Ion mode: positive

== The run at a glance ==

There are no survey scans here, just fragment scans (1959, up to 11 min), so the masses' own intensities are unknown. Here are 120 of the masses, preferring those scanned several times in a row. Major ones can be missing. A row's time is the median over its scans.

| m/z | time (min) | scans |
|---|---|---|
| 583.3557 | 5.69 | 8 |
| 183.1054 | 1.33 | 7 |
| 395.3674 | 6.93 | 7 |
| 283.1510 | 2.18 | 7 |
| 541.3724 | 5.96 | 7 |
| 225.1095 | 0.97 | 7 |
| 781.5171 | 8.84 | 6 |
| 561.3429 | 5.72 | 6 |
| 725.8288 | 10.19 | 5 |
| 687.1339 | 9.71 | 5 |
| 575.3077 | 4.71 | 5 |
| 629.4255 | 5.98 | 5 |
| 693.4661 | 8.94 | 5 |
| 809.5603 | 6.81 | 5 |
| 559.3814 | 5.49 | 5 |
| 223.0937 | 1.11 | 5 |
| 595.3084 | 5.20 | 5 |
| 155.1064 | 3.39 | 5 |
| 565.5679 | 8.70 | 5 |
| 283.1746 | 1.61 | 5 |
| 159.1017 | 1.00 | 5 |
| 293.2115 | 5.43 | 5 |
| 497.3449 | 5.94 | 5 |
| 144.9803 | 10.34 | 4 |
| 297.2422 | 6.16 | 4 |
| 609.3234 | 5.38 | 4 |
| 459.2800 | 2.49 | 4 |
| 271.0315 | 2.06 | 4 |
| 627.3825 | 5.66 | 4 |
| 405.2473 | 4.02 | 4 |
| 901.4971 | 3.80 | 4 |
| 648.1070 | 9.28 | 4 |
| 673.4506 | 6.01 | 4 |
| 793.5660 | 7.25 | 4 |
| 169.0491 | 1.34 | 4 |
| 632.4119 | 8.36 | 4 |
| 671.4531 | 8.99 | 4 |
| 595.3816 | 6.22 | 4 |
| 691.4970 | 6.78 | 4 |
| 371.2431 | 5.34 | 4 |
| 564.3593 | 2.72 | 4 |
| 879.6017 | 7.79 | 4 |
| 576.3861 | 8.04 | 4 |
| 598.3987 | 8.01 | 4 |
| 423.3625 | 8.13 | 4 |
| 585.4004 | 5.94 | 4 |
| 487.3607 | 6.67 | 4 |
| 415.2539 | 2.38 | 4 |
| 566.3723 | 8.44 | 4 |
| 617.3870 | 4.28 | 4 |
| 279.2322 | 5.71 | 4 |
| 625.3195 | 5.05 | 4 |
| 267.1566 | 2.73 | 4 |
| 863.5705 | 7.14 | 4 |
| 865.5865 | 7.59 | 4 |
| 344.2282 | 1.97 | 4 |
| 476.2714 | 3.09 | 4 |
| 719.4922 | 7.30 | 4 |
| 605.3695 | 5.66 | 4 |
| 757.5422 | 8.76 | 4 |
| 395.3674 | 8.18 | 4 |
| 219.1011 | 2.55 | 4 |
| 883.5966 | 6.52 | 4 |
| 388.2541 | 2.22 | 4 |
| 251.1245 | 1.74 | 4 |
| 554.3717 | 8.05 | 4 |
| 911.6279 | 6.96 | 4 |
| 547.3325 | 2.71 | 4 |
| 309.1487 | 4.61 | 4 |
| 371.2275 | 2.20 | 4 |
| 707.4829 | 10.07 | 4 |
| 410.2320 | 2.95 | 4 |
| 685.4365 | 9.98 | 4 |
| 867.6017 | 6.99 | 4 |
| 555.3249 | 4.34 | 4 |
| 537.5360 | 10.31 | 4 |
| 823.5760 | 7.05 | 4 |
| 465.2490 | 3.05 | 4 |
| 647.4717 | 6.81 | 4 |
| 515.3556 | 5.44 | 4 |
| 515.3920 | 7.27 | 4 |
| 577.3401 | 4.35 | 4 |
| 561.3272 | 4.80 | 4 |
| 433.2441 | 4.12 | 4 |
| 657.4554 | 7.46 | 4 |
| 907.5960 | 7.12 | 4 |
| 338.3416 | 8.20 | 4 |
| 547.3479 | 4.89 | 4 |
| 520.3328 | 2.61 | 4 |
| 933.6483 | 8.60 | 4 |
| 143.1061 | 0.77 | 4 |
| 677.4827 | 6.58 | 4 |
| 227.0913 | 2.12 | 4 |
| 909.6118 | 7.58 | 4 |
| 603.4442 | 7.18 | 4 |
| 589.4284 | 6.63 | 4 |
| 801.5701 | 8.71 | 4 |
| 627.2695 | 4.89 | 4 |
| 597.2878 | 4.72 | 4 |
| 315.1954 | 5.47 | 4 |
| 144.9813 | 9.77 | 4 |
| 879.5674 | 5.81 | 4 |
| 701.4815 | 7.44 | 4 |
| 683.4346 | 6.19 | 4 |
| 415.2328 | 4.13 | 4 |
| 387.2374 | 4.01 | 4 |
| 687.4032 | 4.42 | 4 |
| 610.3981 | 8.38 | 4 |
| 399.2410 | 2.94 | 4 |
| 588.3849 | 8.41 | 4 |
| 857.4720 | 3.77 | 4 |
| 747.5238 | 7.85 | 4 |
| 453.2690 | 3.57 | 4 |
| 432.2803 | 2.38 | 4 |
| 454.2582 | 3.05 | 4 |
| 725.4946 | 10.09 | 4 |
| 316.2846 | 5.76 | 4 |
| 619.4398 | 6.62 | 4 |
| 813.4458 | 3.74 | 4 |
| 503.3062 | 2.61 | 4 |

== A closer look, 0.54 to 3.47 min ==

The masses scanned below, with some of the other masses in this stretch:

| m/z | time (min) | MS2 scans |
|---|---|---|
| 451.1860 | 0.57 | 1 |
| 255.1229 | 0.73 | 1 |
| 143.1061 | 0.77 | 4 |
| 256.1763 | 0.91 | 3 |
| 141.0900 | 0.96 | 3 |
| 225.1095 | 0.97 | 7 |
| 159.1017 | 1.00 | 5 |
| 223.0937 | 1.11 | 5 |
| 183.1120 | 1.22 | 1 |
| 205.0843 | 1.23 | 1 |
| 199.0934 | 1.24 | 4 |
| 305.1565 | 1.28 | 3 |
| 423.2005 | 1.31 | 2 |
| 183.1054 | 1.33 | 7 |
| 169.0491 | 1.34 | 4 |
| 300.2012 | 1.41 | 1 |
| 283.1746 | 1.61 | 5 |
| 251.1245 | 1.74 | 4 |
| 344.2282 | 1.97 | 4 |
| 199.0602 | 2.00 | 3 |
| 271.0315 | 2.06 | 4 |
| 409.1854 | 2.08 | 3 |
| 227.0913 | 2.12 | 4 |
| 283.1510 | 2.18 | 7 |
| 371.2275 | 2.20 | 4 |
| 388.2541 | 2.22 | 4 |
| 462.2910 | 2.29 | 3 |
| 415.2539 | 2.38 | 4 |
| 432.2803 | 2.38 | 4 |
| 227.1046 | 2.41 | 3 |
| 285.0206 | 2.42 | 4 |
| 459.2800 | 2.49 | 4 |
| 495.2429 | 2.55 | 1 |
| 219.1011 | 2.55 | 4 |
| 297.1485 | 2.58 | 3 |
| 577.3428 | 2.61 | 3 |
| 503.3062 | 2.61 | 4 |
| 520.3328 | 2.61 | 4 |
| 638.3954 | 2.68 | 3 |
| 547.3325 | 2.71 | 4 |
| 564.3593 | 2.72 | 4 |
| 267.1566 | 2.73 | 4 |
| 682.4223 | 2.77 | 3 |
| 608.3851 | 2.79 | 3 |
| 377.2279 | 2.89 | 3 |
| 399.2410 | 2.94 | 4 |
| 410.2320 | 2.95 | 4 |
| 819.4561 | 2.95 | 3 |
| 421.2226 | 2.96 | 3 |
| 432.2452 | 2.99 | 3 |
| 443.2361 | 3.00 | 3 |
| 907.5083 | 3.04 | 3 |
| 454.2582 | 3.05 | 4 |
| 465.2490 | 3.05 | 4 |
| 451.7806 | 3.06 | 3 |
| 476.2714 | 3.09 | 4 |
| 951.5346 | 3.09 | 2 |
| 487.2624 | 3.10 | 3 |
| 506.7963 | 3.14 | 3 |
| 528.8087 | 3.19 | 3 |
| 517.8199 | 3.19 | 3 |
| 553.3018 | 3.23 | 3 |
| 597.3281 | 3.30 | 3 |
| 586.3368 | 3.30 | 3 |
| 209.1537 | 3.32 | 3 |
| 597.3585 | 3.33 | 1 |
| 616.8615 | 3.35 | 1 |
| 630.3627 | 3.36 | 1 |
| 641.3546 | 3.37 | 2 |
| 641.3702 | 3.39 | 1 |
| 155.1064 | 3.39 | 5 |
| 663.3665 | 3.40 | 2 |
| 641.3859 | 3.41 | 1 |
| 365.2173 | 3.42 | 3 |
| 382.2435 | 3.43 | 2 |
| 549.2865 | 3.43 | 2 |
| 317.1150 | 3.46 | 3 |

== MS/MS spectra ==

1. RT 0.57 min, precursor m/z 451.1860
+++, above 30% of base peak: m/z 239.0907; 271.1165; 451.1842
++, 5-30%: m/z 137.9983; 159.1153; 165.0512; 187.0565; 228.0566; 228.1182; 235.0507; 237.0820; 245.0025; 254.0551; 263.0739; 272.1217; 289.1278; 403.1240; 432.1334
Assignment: Tentative composition C23H29F2N2O3S+. Estimated probability 0.58.
Fragment ions: 165.0512: C10H7F2+; 263.0739: C14H15O3S+; 451.1842: C23H29F2N2O3S+ (precursor)
Possible structures for C23H28F2N2O3S [M+H]+ (probability): CCS(=O)(=O)NC1CCN(C(=O)C(C)C)C1Cc1cccc(-c2cccc(F)c2)c1F (in silico) 0.11; other 0.89

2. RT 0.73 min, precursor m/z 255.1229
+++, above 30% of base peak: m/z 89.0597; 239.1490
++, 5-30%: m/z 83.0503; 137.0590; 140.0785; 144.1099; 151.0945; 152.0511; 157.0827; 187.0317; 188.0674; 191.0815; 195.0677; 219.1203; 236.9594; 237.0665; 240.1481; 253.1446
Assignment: Fragments with one fitting formula: 89.0597 C4H9O2+.

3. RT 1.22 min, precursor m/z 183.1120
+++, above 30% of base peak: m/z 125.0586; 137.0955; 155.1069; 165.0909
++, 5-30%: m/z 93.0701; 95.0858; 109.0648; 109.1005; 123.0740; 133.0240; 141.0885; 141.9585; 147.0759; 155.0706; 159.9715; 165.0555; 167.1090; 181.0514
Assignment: Tentative composition C9H15N2O2+. A better scan would help confirm this.

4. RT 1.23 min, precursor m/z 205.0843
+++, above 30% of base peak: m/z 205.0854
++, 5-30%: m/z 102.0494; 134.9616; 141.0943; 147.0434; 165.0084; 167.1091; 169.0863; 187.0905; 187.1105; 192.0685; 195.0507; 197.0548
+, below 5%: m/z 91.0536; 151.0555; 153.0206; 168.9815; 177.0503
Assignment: Fragments with one fitting formula: 169.0863 C9H13O3+, 91.0536 C7H7+.

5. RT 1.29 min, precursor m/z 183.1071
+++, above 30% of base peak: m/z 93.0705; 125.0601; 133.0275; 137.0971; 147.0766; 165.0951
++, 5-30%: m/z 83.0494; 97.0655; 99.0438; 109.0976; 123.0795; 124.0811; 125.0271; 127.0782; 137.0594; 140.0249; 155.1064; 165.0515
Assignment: Not annotated.

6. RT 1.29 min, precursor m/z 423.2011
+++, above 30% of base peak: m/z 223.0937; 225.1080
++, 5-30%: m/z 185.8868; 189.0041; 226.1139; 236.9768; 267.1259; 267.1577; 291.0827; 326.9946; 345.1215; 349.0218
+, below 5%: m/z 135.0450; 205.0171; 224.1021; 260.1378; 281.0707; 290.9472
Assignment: Tentative composition C20H32NaO8+. A better scan would help confirm this. Estimated probability 0.74.
Fragment ions: 223.0937: C10H16NaO4+; 267.1577: C15H23O4+; 291.0827: C13H16NaO6+

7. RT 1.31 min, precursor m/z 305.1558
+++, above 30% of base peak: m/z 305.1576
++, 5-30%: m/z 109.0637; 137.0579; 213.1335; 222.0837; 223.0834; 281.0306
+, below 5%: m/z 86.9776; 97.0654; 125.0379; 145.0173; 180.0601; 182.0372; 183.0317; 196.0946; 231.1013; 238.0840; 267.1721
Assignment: Tentative composition C12H26NaO7+. This ion alone may not settle the call.

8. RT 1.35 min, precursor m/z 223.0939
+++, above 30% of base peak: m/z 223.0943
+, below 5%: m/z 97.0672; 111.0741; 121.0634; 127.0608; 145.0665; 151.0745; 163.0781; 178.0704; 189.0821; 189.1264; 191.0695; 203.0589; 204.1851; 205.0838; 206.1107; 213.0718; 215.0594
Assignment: Tentative composition C10H16NaO4+.

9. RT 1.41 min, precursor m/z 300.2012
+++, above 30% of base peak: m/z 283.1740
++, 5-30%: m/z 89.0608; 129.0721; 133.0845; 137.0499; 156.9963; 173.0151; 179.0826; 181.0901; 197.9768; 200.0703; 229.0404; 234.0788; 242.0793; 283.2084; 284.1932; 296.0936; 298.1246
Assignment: Tentative composition C12H30NO7+. A better scan would help confirm this.

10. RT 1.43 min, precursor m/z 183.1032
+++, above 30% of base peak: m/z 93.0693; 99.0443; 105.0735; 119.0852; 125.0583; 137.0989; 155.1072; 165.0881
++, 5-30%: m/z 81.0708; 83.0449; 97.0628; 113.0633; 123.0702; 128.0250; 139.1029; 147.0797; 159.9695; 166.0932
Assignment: Precursor loses CO to 155.1072. Fragments with one fitting formula: 119.0852 C9H11+, 99.0443 C5H7O2+.

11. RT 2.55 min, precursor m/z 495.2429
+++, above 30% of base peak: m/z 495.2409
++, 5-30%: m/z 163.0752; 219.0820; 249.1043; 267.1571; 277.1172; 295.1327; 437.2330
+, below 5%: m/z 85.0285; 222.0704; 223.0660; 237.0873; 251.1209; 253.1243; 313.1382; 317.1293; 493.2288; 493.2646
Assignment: [M+Na]+ of C21H36N4O8; a weak lead is Laninamivir octanoate, CCCCCCCC(=O)OCC(O)C(OC)C1OC(C(=O)O)=CC(NC(=N)N)C1NC(C)=O or something close to it. This ion alone may not settle the call. Estimated probability 0.61.
Fragment ions: 85.0285: C4H5O2+; 163.0752: C10H11O2+; 223.0660: C5H11N4O6+; 249.1043: C7H18N2NaO6+; 277.1172: C14H17N2O4+; 295.1327: C19H19O3+; 313.1382: C14H21N2O6+; 495.2409: C21H36N4NaO8+ (precursor)

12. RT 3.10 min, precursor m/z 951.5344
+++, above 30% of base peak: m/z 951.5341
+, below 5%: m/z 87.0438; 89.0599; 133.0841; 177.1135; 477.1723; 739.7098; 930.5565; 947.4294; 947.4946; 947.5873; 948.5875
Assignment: Fragments with one fitting formula: 89.0599 C4H9O2+, 87.0438 C4H7O2+.

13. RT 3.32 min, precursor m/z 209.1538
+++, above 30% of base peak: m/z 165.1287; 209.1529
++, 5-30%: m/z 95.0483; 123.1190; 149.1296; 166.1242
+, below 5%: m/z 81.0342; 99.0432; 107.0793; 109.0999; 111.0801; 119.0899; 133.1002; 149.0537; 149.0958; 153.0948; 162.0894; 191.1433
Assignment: Tentative composition C13H21O2+.

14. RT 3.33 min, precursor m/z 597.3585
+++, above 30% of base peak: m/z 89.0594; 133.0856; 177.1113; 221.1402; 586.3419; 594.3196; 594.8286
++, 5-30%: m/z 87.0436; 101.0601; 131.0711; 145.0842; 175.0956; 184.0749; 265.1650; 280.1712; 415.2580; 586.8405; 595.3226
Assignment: Fragments with one fitting formula: 133.0856 C6H13O3+, 101.0601 C5H9O2+, 89.0594 C4H9O2+, 87.0436 C4H7O2+.

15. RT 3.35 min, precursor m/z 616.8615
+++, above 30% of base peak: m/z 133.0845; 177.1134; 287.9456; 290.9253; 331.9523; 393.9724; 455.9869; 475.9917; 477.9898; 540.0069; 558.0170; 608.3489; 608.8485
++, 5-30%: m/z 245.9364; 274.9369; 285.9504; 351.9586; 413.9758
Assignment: Reads as inorganic or metal-containing ion. A better scan would help confirm this. Estimated probability 0.78.

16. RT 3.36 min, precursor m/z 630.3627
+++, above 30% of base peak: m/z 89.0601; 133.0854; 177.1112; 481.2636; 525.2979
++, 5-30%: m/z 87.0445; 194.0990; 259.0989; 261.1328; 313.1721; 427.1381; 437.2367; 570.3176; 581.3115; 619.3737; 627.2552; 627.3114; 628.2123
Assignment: Fragments with one fitting formula: 89.0601 C4H9O2+, 87.0445 C4H7O2+.

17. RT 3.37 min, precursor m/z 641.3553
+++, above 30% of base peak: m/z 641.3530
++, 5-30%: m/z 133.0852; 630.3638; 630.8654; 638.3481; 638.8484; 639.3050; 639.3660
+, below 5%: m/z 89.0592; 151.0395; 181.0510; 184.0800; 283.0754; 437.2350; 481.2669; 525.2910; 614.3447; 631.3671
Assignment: Precursor loses HCN to 614.3447. Fragments with one fitting formula: 89.0592 C4H9O2+.

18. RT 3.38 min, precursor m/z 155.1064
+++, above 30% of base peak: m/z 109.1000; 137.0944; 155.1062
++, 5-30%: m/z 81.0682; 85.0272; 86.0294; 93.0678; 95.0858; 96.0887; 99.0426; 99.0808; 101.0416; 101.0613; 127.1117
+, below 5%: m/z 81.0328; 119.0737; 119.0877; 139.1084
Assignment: The ion is C9H15O2+. A better scan would help confirm this.

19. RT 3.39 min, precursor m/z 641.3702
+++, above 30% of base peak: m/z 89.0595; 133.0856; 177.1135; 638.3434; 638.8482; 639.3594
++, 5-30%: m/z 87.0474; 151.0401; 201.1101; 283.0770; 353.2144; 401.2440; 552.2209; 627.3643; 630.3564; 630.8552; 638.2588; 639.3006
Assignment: Fragments with one fitting formula: 133.0856 C6H13O3+, 89.0595 C4H9O2+.

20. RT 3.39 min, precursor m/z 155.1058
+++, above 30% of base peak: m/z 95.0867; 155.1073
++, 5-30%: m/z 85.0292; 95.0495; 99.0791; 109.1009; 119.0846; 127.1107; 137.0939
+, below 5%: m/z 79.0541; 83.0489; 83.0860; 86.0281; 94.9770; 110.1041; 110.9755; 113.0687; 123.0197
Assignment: Ion C9H15O2+, likely [M+H]+ of C9H14O2; structure open. A better scan would help confirm this. Estimated probability 0.80.
Fragment ions: 79.0541: C6H7+ (loss of C3H8O2); 83.0489: C5H7O+ (loss of C4H8O); 83.0860: C6H11+ (loss of C3H4O2); 85.0292: C4H5O2+ (loss of C5H10); 95.0495: C6H7O+ (loss of C3H8O); 109.1009: C8H13+ (loss of CH2O2); 119.0846: C9H11+ (loss of 2 H2O); 127.1107: C8H15O+ (loss of CO); 155.1073: C9H15O2+ (precursor)

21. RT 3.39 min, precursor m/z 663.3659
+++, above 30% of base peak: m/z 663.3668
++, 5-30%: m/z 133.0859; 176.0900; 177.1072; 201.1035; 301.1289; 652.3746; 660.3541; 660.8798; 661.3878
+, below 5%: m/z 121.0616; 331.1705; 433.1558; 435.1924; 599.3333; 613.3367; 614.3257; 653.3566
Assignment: Fragments with one fitting formula: 133.0859 C6H13O3+.

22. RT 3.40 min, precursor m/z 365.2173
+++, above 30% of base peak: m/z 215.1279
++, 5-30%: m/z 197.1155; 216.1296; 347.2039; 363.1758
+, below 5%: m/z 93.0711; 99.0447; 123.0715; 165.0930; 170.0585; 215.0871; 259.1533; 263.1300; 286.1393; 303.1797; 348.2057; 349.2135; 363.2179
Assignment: Ranked ion formulas (unconfirmed): C17H33O8+ 0.71. The first would be C17H32O8 as [M+H]+. Under C17H33O8+: fragment formulas: 259.1533 C13H23O5+, 215.1279 C11H19O4+.

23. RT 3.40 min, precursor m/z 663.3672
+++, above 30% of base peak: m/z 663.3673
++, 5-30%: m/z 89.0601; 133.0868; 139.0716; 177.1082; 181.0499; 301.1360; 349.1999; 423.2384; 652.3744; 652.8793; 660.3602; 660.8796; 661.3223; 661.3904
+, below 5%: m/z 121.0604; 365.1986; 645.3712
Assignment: Fragments with one fitting formula: 89.0601 C4H9O2+.

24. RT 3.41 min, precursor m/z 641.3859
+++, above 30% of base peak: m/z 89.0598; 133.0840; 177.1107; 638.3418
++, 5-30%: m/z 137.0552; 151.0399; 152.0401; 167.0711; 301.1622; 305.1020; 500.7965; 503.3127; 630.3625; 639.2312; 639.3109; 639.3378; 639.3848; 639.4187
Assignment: Tentative composition C34H57O11+. A better scan would help confirm this.

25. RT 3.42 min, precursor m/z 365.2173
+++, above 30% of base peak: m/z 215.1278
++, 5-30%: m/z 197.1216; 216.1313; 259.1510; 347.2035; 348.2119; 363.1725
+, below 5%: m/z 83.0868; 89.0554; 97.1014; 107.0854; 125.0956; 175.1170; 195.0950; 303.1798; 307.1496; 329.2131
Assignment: Tentative composition C17H33O8+. This ion alone may not settle the call. Estimated probability 0.51.
Fragment ions: 97.1014: C7H13+; 125.0956: C8H13O+; 215.1278: C11H19O4+

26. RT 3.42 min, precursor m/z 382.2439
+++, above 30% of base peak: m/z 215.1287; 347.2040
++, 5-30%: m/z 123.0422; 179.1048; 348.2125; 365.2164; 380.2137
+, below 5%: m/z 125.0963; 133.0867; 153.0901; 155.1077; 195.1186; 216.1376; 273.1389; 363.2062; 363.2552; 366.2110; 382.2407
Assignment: Tentative composition C17H36NO8+. This ion alone may not settle the call. Much of the strong signal is not assigned to this ion.

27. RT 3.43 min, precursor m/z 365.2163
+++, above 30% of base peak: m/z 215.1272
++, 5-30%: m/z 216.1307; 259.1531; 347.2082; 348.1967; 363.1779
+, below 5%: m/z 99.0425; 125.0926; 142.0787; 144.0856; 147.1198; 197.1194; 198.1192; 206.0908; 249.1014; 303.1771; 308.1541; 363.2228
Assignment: Ranked ion formulas (unconfirmed): C17H33O8+ 0.59. The first would be C17H32O8 as [M+H]+. Under C17H33O8+: assigned product ions: 259.1531 C13H23O5+, 215.1272 C11H19O4+.

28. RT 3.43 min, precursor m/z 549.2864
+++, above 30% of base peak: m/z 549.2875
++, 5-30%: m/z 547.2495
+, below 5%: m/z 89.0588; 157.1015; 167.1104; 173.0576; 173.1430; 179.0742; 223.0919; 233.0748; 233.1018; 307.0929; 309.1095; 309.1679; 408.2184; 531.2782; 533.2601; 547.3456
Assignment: Fragments with one fitting formula: 157.1015 C12H13+, 89.0588 C4H9O2+.

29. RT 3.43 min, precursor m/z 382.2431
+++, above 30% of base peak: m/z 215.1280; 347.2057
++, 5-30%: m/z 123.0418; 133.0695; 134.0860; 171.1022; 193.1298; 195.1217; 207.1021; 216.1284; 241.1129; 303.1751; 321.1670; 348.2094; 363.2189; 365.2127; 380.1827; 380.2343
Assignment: The ion is C17H36NO8+. A better scan would help confirm this. Much of the strong signal is not assigned to this ion.

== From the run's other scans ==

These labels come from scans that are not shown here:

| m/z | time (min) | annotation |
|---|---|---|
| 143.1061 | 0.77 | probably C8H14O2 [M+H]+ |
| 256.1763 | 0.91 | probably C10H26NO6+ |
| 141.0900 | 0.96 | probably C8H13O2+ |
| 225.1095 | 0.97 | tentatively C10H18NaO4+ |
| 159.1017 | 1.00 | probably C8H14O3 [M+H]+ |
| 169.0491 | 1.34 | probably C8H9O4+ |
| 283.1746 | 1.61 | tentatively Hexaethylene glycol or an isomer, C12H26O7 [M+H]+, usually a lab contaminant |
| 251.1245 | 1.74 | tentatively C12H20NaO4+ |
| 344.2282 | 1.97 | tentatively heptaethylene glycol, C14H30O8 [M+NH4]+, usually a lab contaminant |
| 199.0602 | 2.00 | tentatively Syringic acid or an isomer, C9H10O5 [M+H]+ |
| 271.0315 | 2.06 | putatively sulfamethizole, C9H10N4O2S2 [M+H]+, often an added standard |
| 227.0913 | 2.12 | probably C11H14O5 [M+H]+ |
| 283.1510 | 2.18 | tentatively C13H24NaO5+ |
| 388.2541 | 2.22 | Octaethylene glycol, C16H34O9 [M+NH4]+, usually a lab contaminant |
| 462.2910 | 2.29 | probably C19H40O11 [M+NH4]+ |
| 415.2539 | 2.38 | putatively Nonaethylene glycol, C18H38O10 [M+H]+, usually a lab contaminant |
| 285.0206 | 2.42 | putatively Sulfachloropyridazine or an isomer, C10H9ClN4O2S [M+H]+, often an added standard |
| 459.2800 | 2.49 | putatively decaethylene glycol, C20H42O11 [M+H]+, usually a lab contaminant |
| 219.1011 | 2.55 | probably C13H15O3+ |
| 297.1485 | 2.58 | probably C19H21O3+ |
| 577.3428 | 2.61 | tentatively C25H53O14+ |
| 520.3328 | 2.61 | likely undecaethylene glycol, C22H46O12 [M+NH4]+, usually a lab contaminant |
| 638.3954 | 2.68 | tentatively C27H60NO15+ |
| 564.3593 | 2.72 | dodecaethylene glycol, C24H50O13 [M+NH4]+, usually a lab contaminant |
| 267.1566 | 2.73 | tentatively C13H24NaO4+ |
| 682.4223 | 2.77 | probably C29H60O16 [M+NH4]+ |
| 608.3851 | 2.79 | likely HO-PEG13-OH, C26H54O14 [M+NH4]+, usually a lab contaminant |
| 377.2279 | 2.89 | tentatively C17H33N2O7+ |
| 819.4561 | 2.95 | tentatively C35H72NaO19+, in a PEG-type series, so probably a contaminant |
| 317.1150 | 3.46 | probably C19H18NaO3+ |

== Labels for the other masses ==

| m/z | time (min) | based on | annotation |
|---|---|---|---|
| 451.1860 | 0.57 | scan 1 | tentatively C23H29F2N2O3S+ |
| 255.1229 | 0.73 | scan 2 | not assigned |
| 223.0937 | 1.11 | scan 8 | tentatively C10H16NaO4+ |
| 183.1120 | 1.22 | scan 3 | tentatively C9H15N2O2+ |
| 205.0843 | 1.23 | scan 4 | not assigned |
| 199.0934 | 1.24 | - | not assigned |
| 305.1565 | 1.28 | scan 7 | tentatively C12H26NaO7+ |
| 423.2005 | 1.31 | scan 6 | tentatively C20H32NaO8+ |
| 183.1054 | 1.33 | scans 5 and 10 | not assigned |
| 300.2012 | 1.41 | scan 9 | tentatively C12H30NO7+ |
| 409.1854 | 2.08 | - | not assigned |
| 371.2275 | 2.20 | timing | probably [M+H]+ of the molecule that gives 388.2541 (Octaethylene glycol), usually a lab contaminant |
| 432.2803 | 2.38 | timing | probably [M+NH4]+ of the molecule that gives 415.2539 (putatively Nonaethylene glycol), usually a lab contaminant |
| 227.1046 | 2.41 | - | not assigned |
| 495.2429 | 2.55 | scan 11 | tentatively Laninamivir octanoate or an isomer, C21H36N4O8 [M+Na]+ |
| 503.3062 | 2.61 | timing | probably [M+H]+ of the molecule that gives 520.3328 (likely undecaethylene glycol), usually a lab contaminant |
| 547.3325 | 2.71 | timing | probably [M+H]+ of the molecule that gives 564.3593 (dodecaethylene glycol), usually a lab contaminant |
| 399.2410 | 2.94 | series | likely an ethoxylated polymer, one of a series with steps of C2H4O |
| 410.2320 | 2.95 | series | likely an ethoxylated polymer, one of a series with steps of C2H4O |
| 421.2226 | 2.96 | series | likely an ethoxylated polymer, one of a series with steps of C2H4O |
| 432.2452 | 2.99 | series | likely an ethoxylated polymer, one of a series with steps of C2H4O |
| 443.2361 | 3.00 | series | likely an ethoxylated polymer, one of a series with steps of C2H4O |
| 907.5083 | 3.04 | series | likely an ethoxylated polymer, one of a series with steps of C2H4O |
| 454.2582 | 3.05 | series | likely an ethoxylated polymer, one of a series with steps of C2H4O |
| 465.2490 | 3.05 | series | likely an ethoxylated polymer, one of a series with steps of C2H4O |
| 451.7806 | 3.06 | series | likely an ethoxylated polymer, one of a series with steps of C2H4O |
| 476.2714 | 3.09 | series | likely an ethoxylated polymer, one of a series with steps of C2H4O |
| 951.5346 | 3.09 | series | likely an ethoxylated polymer, one of a series with steps of C2H4O |
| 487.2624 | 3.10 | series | likely an ethoxylated polymer, one of a series with steps of C2H4O |
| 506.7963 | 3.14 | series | likely an ethoxylated polymer, one of a series with steps of C2H4O |
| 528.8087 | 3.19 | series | likely an ethoxylated polymer, one of a series with steps of C2H4O |
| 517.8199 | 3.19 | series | likely an ethoxylated polymer, one of a series with steps of C2H4O |
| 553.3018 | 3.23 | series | likely an ethoxylated polymer, one of a series with steps of C2H4O |
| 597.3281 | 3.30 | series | likely an ethoxylated polymer, one of a series with steps of C2H4O |
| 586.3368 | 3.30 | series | likely an ethoxylated polymer, one of a series with steps of C2H4O |
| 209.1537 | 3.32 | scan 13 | tentatively C13H21O2+ |
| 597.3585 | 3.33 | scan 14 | not assigned |
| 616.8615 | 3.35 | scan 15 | probably an inorganic or metal-containing ion, in a PEG-type series, so probably a contaminant |
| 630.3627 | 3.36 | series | likely an ethoxylated polymer, one of a series with steps of C2H4O |
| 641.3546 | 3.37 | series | likely an ethoxylated polymer, one of a series with steps of C2H4O |
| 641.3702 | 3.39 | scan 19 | not assigned |
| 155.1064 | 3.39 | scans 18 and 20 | probably C9H14O2 [M+H]+ |
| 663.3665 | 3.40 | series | likely an ethoxylated polymer, one of a series with steps of C2H4O |
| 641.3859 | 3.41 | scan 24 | tentatively C34H57O11+ |
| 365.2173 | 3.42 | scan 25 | tentatively C17H33O8+, in a PEG-type series, so probably a contaminant |
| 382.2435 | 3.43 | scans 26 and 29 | tentatively C17H36NO8+ (the spectrum may be mixed), in a PEG-type series, so probably a contaminant |
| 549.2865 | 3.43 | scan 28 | not assigned |

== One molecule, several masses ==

- At 2.22 min, 2 masses probably come from one molecule, Octaethylene glycol (C16H34O9), usually a lab contaminant: 388.2541 [M+NH4]+ and 371.2275 [M+H]+.
- At 2.38 min, 2 masses probably come from one molecule, putatively Nonaethylene glycol (C18H38O10), usually a lab contaminant: 415.2539 [M+H]+ and 432.2803 [M+NH4]+.
- At 2.61 min, 2 masses probably come from one molecule, likely undecaethylene glycol (C22H46O12), usually a lab contaminant: 520.3328 [M+NH4]+ and 503.3062 [M+H]+.
- At 2.72 min, 2 masses probably come from one molecule, dodecaethylene glycol (C24H50O13), usually a lab contaminant: 564.3593 [M+NH4]+ and 547.3325 [M+H]+.